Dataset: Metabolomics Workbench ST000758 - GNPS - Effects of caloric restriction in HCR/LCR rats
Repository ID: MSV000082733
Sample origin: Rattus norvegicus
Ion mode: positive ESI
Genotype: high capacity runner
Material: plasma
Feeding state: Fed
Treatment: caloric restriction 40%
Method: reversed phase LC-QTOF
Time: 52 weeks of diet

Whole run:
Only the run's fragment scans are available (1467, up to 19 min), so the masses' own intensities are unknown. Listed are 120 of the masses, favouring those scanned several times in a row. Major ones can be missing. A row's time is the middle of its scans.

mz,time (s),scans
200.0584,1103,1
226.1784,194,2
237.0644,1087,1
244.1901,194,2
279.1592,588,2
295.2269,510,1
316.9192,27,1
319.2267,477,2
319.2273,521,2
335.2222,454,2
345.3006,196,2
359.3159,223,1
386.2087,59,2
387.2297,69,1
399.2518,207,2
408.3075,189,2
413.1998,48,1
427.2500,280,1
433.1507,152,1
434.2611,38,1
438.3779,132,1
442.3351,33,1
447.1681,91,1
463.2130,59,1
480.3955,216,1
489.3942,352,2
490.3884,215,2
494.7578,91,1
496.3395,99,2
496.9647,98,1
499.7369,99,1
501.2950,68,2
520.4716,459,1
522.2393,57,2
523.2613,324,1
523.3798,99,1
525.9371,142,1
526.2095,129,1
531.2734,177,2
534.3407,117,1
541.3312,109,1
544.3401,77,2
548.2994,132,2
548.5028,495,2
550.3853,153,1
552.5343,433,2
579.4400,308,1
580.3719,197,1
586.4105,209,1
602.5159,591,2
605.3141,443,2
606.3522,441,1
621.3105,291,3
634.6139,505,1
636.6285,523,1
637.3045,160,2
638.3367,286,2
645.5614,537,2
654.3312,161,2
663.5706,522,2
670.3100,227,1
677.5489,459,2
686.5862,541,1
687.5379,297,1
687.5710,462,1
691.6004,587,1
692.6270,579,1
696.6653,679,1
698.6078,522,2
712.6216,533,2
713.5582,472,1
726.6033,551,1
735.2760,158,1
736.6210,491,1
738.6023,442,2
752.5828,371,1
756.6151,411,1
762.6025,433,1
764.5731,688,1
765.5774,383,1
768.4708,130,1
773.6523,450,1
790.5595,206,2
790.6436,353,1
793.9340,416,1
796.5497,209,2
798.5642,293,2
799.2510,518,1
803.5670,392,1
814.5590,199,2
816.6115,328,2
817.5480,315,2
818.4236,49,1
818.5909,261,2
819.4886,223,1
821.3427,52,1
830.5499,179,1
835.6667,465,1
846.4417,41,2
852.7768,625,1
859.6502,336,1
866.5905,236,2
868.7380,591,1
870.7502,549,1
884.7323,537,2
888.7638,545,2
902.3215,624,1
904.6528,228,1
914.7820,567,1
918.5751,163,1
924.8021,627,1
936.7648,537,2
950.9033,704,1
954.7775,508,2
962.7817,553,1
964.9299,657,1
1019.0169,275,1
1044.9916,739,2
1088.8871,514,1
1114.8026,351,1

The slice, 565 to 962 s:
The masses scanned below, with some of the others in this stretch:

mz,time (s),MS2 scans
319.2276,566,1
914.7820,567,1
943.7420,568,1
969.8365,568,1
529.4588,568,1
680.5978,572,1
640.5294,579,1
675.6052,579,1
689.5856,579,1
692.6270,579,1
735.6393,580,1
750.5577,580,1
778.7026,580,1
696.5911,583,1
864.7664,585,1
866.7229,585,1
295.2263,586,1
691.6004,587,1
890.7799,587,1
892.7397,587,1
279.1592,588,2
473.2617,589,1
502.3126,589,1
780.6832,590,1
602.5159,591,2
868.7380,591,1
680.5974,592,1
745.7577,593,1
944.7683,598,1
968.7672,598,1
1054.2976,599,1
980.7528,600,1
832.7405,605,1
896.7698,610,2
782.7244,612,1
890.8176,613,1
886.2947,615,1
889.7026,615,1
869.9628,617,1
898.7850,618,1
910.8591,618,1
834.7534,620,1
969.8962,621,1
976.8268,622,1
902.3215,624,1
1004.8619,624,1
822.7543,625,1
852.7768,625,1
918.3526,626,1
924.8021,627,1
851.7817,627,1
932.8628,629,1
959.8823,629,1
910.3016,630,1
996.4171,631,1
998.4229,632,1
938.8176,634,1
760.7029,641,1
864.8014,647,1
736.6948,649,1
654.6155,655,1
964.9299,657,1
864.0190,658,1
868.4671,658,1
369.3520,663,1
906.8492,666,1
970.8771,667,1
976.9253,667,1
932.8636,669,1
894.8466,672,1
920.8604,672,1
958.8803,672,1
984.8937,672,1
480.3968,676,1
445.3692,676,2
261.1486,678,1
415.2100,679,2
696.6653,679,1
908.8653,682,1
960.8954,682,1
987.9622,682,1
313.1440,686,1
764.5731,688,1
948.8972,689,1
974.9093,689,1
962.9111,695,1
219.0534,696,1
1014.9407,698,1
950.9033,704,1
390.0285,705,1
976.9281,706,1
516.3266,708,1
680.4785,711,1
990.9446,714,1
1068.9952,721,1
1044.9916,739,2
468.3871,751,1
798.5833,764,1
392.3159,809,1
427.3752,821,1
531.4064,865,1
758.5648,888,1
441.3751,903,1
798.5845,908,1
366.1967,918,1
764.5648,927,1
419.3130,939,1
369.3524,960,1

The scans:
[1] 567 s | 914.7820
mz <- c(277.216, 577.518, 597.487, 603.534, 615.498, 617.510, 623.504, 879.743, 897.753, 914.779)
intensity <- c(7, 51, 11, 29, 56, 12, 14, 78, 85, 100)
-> Ion formula probably C57H104NO7+.
Peak formulas, by exact mass:
277.216 = C18H29O2+
577.518 = C37H69O4+
597.487 = C39H65O4+
603.534 = C39H71O4+
615.498 = C39H67O5+
879.743 = C57H99O6+
897.753 = C57H101O7+
914.779 = C57H104NO7+ (precursor)

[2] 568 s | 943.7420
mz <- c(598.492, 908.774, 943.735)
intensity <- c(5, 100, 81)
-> Ion formula probably C59H100NaO7+. Another ion of the same compound would help confirm this.

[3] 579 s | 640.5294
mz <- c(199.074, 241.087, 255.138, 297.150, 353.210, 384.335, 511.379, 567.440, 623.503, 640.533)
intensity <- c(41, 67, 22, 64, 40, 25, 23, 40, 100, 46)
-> Ion C41H70NO4+, likely [M+NH4]+ of C41H66O4; structure open.
Peak formulas, by exact mass:
241.087 = C15H13O3+
255.138 = C17H19O2+
297.150 = C19H21O3+
511.379 = C33H51O4+
567.440 = C37H59O4+
623.503 = C41H67O4+
640.533 = C41H70NO4+ (precursor)

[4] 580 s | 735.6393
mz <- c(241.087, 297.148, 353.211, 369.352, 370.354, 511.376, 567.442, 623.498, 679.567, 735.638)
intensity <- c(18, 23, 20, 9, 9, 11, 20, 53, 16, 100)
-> Ion formula probably C48H83N2O3+. Another ion of the same compound would help confirm this.

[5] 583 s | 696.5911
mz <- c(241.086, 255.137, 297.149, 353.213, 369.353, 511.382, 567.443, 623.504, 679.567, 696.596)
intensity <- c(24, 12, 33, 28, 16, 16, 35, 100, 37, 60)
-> Ion formula probably C45H78NO4+.
Peak formulas, by exact mass:
241.086 = C15H13O3+
255.137 = C17H19O2+
297.149 = C19H21O3+
353.213 = C23H29O3+
369.353 = C27H45+
511.382 = C33H51O4+
567.443 = C37H59O4+
623.504 = C41H67O4+
679.567 = C45H75O4+
696.596 = C45H78NO4+ (precursor)

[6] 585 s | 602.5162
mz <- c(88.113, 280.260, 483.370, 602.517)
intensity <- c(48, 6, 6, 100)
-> Ion formula probably C38H68NO4+. A better scan would help confirm this.
Peak formulas, by exact mass:
88.113 = C5H14N+
602.517 = C38H68NO4+ (precursor)

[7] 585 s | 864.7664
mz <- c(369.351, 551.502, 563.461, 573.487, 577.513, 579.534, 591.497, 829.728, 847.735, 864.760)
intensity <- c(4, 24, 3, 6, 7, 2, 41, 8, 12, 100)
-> Tentative: TG 50:2;O (C53H98O7, [M+NH4]+). Compound class: triacylglycerol.
Peak formulas, by exact mass:
551.502 = C35H67O4+
579.534 = C37H71O4+
591.497 = C37H67O5+
829.728 = C53H97O6+
864.760 = C53H102NO7+ (precursor)

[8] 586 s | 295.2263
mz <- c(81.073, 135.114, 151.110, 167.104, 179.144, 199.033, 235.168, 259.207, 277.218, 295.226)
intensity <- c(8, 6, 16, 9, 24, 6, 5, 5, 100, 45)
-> Ion C18H31O3+, likely [M+H]+ of C18H30O3; structure open.
Peak formulas, by exact mass:
179.144 = C12H19O+
259.207 = C18H27O+
277.218 = C18H29O2+
295.226 = C18H31O3+ (precursor)

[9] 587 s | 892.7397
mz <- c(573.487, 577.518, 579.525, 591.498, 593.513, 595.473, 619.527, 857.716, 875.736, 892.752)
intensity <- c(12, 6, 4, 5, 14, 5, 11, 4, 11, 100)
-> Composition C57H98NO6+; not identified further. Likely class: Glycerolipids.
Peak formulas, by exact mass:
573.487 = C37H65O4+
577.518 = C37H69O4+
591.498 = C37H67O5+
593.513 = C37H69O5+
595.473 = C39H63O4+
875.736 = C57H97NO5+•

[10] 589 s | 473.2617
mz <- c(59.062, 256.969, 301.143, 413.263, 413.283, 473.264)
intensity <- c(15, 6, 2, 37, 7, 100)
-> Ion formula probably C24H38N2NaO6+.

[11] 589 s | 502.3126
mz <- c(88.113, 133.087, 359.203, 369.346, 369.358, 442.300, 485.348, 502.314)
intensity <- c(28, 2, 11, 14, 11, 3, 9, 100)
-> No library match. No formula scored well. Small ions: 133.087 C6H13O3+, 88.113 C5H14N+.

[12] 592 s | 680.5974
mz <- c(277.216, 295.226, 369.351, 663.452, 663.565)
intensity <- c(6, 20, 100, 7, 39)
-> Ion C45H78NO3+, likely [M+NH4]+ of C45H74O3; structure open. Likely class: Steroids and steroid derivatives.
Peak formulas, by exact mass:
277.216 = C18H29O2+
295.226 = C18H31O3+
369.351 = C27H45+
Ranked candidates for C45H74O3 [M+NH4]+:
CCCCCc1oc(CCCCCCC(=O)OC2CCC3(C)C(=CCC4C3CCC3(C)C(C(C)CCCC(C)C)CCC43)C2)c(C)c1C, p=0.14
CCCc1oc(CCCCCCCCC(=O)OC2CCC3(C)C(=CCC4C3CCC3(C)C(C(C)CCCC(C)C)CCC43)C2)c(C)c1C, p=0.10
other, p=0.76

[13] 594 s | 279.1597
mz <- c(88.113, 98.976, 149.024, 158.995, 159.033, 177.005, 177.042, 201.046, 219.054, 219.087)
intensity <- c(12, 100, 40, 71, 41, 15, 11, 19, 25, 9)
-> Reads as calcium adduct ion (CaC10H27N2O4+).

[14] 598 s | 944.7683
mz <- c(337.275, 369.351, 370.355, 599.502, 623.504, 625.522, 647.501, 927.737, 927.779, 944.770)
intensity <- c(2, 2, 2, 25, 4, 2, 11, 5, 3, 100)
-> Composition C61H102NO6+; not identified further. Likely class: Glycerolipids.
Peak formulas, by exact mass:
337.275 = C21H37O3+
369.351 = C27H45+
599.502 = C39H67O4+
623.504 = C41H67O4+
625.522 = C41H69O4+
647.501 = C43H67O4+
944.770 = C61H102NO6+ (precursor)

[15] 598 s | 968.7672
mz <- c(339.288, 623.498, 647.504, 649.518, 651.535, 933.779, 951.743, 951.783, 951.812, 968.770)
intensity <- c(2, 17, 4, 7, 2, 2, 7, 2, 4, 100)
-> Lipid: TG 60:12 (C63H98O6, [M+NH4]+).
Peak formulas, by exact mass:
339.288 = C21H39O3+
647.504 = C43H67O4+
649.518 = C43H69O4+
651.535 = C43H71O4+
951.743 = C63H99O6+
968.770 = C63H102NO6+ (precursor)

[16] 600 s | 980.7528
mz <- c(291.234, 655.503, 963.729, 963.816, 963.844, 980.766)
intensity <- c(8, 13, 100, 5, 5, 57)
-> Ion formula probably C58H103NNaO9+. Another ion of the same compound would help confirm this.
Peak formulas, by exact mass:
963.729 = C58H100NaO9+
980.766 = C58H103NNaO9+ (precursor)

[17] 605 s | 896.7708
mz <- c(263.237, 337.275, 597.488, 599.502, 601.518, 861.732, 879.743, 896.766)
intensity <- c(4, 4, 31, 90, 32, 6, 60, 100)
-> [M+NH4]+ of TG 54:6, C57H98O6 (rule-based lipid annotation).
Peak formulas, by exact mass:
263.237 = C18H31O+
337.275 = C21H37O3+
597.488 = C39H65O4+
599.502 = C39H67O4+
601.518 = C39H69O4+
861.732 = C57H97O5+
879.743 = C57H99O6+
896.766 = C57H102NO6+ (precursor)

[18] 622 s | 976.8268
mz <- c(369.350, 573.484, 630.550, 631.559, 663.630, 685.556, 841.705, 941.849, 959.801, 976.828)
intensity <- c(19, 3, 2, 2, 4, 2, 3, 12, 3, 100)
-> Ion formula probably C63H108NO6+.

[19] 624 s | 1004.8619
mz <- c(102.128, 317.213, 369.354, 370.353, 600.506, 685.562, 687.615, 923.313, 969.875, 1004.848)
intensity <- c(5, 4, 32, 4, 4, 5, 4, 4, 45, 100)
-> Ion formula probably C65H114NO6+.

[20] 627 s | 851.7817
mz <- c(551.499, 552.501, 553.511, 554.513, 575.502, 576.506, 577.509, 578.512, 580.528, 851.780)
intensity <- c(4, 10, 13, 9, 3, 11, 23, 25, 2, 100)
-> Ion formula probably C52H103N2O6+. Another ion of the same compound would help confirm this.
Peak formulas, by exact mass:
552.501 = C34H66NO4+
554.513 = C34H68NO4+
575.502 = C32H67N2O6+
577.509 = C36H67NO4+•
578.512 = C36H68NO4+
580.528 = C36H70NO4+
851.780 = C52H103N2O6+ (precursor)

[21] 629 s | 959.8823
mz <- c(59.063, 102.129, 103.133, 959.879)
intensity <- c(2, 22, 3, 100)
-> Ion formula probably C61H116NO6+. The selected precursor is its M+1 isotope peak.

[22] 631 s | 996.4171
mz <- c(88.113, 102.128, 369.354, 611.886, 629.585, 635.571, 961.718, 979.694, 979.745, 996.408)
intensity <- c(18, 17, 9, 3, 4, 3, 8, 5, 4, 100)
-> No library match. No formula scored well. Small ions: 102.128 C6H16N+.

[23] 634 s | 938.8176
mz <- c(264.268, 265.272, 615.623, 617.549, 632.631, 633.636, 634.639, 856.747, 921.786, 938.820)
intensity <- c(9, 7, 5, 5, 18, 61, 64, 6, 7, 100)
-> Ion C60H108NO6+, likely [M+NH4]+ of C60H104O6; structure open. Likely class: Glycerolipids.
Peak formulas, by exact mass:
264.268 = C18H34N+
617.549 = C40H73O4+
632.631 = C46H80+•
633.636 = C46H81+
634.639 = C46H82+•
938.820 = C60H108NO6+ (precursor)

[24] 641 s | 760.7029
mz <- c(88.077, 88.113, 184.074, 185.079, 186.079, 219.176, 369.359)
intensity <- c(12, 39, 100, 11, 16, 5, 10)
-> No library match. No formula scored well. Small ions: 88.113 C5H14N+, 88.077 C4H10NO+.

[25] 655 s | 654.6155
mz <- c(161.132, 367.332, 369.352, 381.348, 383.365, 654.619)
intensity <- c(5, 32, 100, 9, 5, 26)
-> [M+NH4]+ of CE 17:1, C44H76O2 (rule-based lipid annotation).
Peak formulas, by exact mass:
161.132 = C12H17+
369.352 = C27H45+
654.619 = C44H80NO2+ (precursor)

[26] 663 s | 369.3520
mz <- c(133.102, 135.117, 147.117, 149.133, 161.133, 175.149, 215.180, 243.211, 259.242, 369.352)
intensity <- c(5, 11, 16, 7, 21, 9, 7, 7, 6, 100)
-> Composition C27H45+; not identified further. Likely class: Steroids and steroid derivatives.
Peak formulas, by exact mass:
133.102 = C10H13+
135.117 = C10H15+
147.117 = C11H15+
149.133 = C11H17+
161.133 = C12H17+
175.149 = C13H19+
215.180 = C16H23+
243.211 = C18H27+
259.242 = C19H31+
369.352 = C27H45+ (precursor)

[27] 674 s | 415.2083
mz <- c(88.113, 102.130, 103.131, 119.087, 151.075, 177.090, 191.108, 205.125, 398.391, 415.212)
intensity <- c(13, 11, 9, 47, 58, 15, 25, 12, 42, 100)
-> Ion formula probably C22H32NaO6+.
Peak formulas, by exact mass:
119.087 = C9H11+
151.075 = C9H11O2+
191.108 = C12H15O2+
415.212 = C22H32NaO6+ (precursor)

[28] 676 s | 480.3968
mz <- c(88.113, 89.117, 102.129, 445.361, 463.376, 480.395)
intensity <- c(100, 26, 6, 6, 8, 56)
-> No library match. Formula candidates: C29H55NO2P+, score 0.09. Small ions: 102.129 C6H16N+, 88.113 C5H14N+.

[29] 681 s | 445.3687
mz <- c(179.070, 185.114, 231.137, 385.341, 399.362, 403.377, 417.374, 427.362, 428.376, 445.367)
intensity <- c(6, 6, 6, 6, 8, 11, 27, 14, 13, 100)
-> Ion formula probably C29H49O3+.

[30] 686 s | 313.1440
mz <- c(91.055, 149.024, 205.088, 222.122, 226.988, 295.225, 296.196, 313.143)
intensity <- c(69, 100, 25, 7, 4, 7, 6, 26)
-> [M+H]+ of C19H20O4; probably Benzyl butyl phthalate, CCCCOC(=O)c1ccccc1C(=O)OCc1ccccc1 or a near isomer. A better scan would help confirm this.
Peak formulas, by exact mass:
91.055 = C7H7+
149.024 = C8H5O3+
313.143 = C19H21O4+ (precursor)

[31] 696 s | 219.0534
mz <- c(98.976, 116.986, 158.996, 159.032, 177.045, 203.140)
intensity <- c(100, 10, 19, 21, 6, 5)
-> Likely metal adduct ion.

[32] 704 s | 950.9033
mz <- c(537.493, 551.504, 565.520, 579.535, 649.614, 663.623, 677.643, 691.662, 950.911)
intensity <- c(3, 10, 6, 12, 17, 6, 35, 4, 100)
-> Ion formula probably C60H120NO6+.
Peak formulas, by exact mass:
551.504 = C35H67O4+
565.520 = C36H69O4+
579.535 = C37H71O4+
649.614 = C42H81O4+
677.643 = C44H85O4+
691.662 = C45H87O4+
950.911 = C60H120NO6+ (precursor)

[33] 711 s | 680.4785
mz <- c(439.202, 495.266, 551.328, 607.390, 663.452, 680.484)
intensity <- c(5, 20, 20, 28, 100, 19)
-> [M+NH4]+ of C42H63O4P; probably Tris(2,4-di-tert-butylphenyl)phosphate, CC(C)(C)c1ccc(OP(=O)(Oc2ccc(C(C)(C)C)cc2C(C)(C)C)Oc2ccc(C(C)(C)C)cc2C(C)(C)C)c(C(C)(C)C)c1 or a near isomer. Likely class: Organic phosphoric acids and derivatives.
Peak formulas, by exact mass:
439.202 = C26H32O4P+
495.266 = C30H40O4P+
551.328 = C34H48O4P+
607.390 = C38H56O4P+
663.452 = C42H64O4P+
680.484 = C42H67NO4P+ (precursor)
Ranked candidates for C42H63O4P [M+NH4]+:
Tris(2,4-di-tert-butylphenyl)phosphate, CC(C)(C)c1ccc(OP(=O)(Oc2ccc(C(C)(C)C)cc2C(C)(C)C)Oc2ccc(C(C)(C)C)cc2C(C)(C)C)c(C(C)(C)C)c1, p=0.36
tris(3,5-ditert-butylphenyl) phosphate, CC(C)(C)c1cc(OP(=O)(Oc2cc(C(C)(C)C)cc(C(C)(C)C)c2)Oc2cc(C(C)(C)C)cc(C(C)(C)C)c2)cc(C(C)(C)C)c1, p=0.04
other, p=0.60

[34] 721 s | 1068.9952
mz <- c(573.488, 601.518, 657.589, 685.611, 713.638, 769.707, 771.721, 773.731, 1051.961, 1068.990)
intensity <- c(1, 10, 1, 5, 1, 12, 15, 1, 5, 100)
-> Ion C69H130NO6+, likely [M+NH4]+ of C69H126O6; structure open. Likely class: Glycerolipids.
Peak formulas, by exact mass:
601.518 = C39H69O4+
685.611 = C45H81O4+
769.707 = C51H93O4+
771.721 = C51H95O4+
1051.961 = C69H127O6+
1068.990 = C69H130NO6+ (precursor)

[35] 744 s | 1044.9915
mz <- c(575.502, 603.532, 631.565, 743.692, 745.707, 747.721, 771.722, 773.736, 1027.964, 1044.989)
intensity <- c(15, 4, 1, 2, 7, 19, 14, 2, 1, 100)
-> Ion C67H130NO6+, likely [M+NH4]+ of C67H126O6; structure open. Likely class: Glycerolipids.
Peak formulas, by exact mass:
575.502 = C37H67O4+
631.565 = C41H75O4+
743.692 = C49H91O4+
745.707 = C49H93O4+
747.721 = C49H95O4+
771.722 = C51H95O4+
773.736 = C51H97O4+
1027.964 = C67H127O6+
1044.989 = C67H130NO6+ (precursor)

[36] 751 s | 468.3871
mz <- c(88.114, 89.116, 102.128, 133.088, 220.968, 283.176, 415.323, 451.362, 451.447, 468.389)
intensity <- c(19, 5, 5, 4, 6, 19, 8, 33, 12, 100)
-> Ion formula probably C24H54NO7+. This spectrum alone may not be enough to confirm it.

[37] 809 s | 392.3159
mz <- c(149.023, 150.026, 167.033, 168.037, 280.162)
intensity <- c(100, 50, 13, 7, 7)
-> Ion formula probably C24H42NO3+. This spectrum alone may not be enough to confirm it.
Peak formulas, by exact mass:
149.023 = C8H5O3+

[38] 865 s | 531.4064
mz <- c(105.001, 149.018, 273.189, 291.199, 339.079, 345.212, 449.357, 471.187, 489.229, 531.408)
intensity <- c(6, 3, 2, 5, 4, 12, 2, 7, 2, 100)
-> Ion formula probably C33H55O5+. This spectrum alone may not be enough to confirm it.

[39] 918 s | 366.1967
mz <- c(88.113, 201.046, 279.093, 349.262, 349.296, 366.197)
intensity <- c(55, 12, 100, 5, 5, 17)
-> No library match. Formula candidates: C25H24N3+, score 0.68. If C25H24N3+: peaks explained: 279.093 C20H11N2+, 88.113 C5H14N+.

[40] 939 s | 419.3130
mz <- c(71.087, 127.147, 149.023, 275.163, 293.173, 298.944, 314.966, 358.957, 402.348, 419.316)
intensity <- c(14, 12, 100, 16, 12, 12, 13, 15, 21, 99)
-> Tentatively Diisononyl phthalate, CC(C)CCCCCCOC(=O)c1ccccc1C(=O)OCCCCCCC(C)C or a related isomer (C26H42O4, [M+H]+). Likely class: Benzene and substituted derivatives. A better scan would help confirm this.
Peak formulas, by exact mass:
149.023 = C8H5O3+
275.163 = C17H23O3+
419.316 = C26H43O4+ (precursor)

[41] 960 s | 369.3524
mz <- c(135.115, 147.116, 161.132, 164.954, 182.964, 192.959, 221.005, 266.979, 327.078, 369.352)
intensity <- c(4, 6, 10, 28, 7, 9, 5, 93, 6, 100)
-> Ion formula probably C27H45+. This spectrum alone may not be enough to confirm it.

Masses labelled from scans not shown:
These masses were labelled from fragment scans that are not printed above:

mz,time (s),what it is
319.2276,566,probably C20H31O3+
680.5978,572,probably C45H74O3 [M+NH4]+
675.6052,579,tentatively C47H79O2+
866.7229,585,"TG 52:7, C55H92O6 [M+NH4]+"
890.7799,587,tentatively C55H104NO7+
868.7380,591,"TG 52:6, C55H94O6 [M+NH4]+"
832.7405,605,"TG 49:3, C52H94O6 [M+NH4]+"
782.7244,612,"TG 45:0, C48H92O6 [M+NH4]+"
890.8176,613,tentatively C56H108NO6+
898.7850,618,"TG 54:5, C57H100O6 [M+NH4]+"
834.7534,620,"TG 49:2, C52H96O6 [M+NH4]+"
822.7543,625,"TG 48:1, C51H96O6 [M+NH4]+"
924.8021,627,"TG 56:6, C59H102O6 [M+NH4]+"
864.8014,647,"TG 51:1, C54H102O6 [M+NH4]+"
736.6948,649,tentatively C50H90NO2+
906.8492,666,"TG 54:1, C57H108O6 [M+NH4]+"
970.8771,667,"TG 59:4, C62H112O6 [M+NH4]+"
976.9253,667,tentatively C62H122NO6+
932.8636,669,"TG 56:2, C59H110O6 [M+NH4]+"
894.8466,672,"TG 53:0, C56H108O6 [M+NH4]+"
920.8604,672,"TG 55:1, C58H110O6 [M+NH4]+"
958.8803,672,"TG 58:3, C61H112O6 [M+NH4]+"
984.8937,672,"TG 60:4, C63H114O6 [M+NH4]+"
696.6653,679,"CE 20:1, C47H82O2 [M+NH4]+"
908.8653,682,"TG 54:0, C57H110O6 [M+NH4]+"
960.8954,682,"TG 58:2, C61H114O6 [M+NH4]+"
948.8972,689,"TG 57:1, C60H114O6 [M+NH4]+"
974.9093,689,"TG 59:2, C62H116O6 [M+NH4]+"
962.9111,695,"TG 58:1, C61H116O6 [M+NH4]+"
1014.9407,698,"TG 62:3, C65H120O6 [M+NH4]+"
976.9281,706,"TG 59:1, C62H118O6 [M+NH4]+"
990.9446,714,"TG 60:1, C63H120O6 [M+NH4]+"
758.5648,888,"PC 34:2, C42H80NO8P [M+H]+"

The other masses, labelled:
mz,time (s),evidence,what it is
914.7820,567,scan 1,tentatively C57H104NO7+
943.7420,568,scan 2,tentatively C59H100NaO7+
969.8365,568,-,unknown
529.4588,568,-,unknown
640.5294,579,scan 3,probably C41H66O4 [M+NH4]+
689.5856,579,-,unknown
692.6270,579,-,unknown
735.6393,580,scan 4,tentatively C48H83N2O3+
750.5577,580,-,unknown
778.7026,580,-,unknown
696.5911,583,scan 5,tentatively C45H78NO4+
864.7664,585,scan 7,"tentatively TG 50:2;O or an isomer, C53H98O7 [M+NH4]+"
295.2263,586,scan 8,probably C18H30O3 [M+H]+
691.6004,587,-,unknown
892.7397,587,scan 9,C57H98NO6+
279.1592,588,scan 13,probably a calcium adduct ion
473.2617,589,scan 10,tentatively C24H38N2NaO6+
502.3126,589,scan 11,unknown
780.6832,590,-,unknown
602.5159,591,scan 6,tentatively C38H68NO4+
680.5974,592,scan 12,probably C45H74O3 [M+NH4]+
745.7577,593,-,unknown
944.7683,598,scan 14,C61H102NO6+
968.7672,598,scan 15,"TG 60:12, C63H98O6 [M+NH4]+"
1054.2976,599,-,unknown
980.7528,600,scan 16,tentatively C58H103NNaO9+
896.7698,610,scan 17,"TG 54:6, C57H98O6 [M+NH4]+"
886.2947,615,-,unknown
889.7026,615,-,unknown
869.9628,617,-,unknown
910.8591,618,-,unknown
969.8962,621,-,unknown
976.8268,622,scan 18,perhaps an isotope peak of C63H108NO6+
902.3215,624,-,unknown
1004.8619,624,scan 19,tentatively C65H114NO6+
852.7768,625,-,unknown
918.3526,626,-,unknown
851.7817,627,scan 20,tentatively C52H103N2O6+
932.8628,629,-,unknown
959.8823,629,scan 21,perhaps an isotope peak of C61H116NO6+
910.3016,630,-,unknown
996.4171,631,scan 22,unknown
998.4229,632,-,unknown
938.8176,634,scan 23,probably C60H104O6 [M+NH4]+
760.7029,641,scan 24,unknown
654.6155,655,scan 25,"CE 17:1, C44H76O2 [M+NH4]+"
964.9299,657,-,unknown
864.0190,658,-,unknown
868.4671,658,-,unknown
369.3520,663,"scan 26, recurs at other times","C27H45+ (perhaps background, or a peak's tail)"
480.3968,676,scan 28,unknown
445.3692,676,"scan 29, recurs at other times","tentatively C29H49O3+ (perhaps background, or a peak's tail)"
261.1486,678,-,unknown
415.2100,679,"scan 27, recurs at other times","tentatively C22H32NaO6+ (perhaps background, or a peak's tail)"
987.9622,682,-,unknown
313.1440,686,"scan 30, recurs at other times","likely Benzyl butyl phthalate or an isomer, C19H20O4 [M+H]+, usually a lab contaminant (perhaps background, or a peak's tail)"
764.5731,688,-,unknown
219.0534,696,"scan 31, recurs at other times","probably a metal adduct ion (perhaps background, or a peak's tail)"
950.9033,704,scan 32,tentatively C60H120NO6+
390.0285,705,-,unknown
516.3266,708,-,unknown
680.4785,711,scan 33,"likely Tris(2,4-di-tert-butylphenyl)phosphate or an isomer, C42H63O4P [M+NH4]+, usually a lab contaminant"
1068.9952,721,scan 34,probably C69H126O6 [M+NH4]+
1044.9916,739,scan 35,probably C67H126O6 [M+NH4]+
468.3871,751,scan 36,tentatively C24H54NO7+
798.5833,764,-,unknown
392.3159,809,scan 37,tentatively C24H42NO3+
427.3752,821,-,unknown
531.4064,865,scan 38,tentatively C33H55O5+
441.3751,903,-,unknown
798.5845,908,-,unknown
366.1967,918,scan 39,unknown
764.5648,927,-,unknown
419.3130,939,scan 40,"tentatively Diisononyl phthalate or an isomer, C26H42O4 [M+H]+, usually a lab contaminant"
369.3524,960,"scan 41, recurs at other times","tentatively C27H45+ (perhaps background, or a peak's tail)"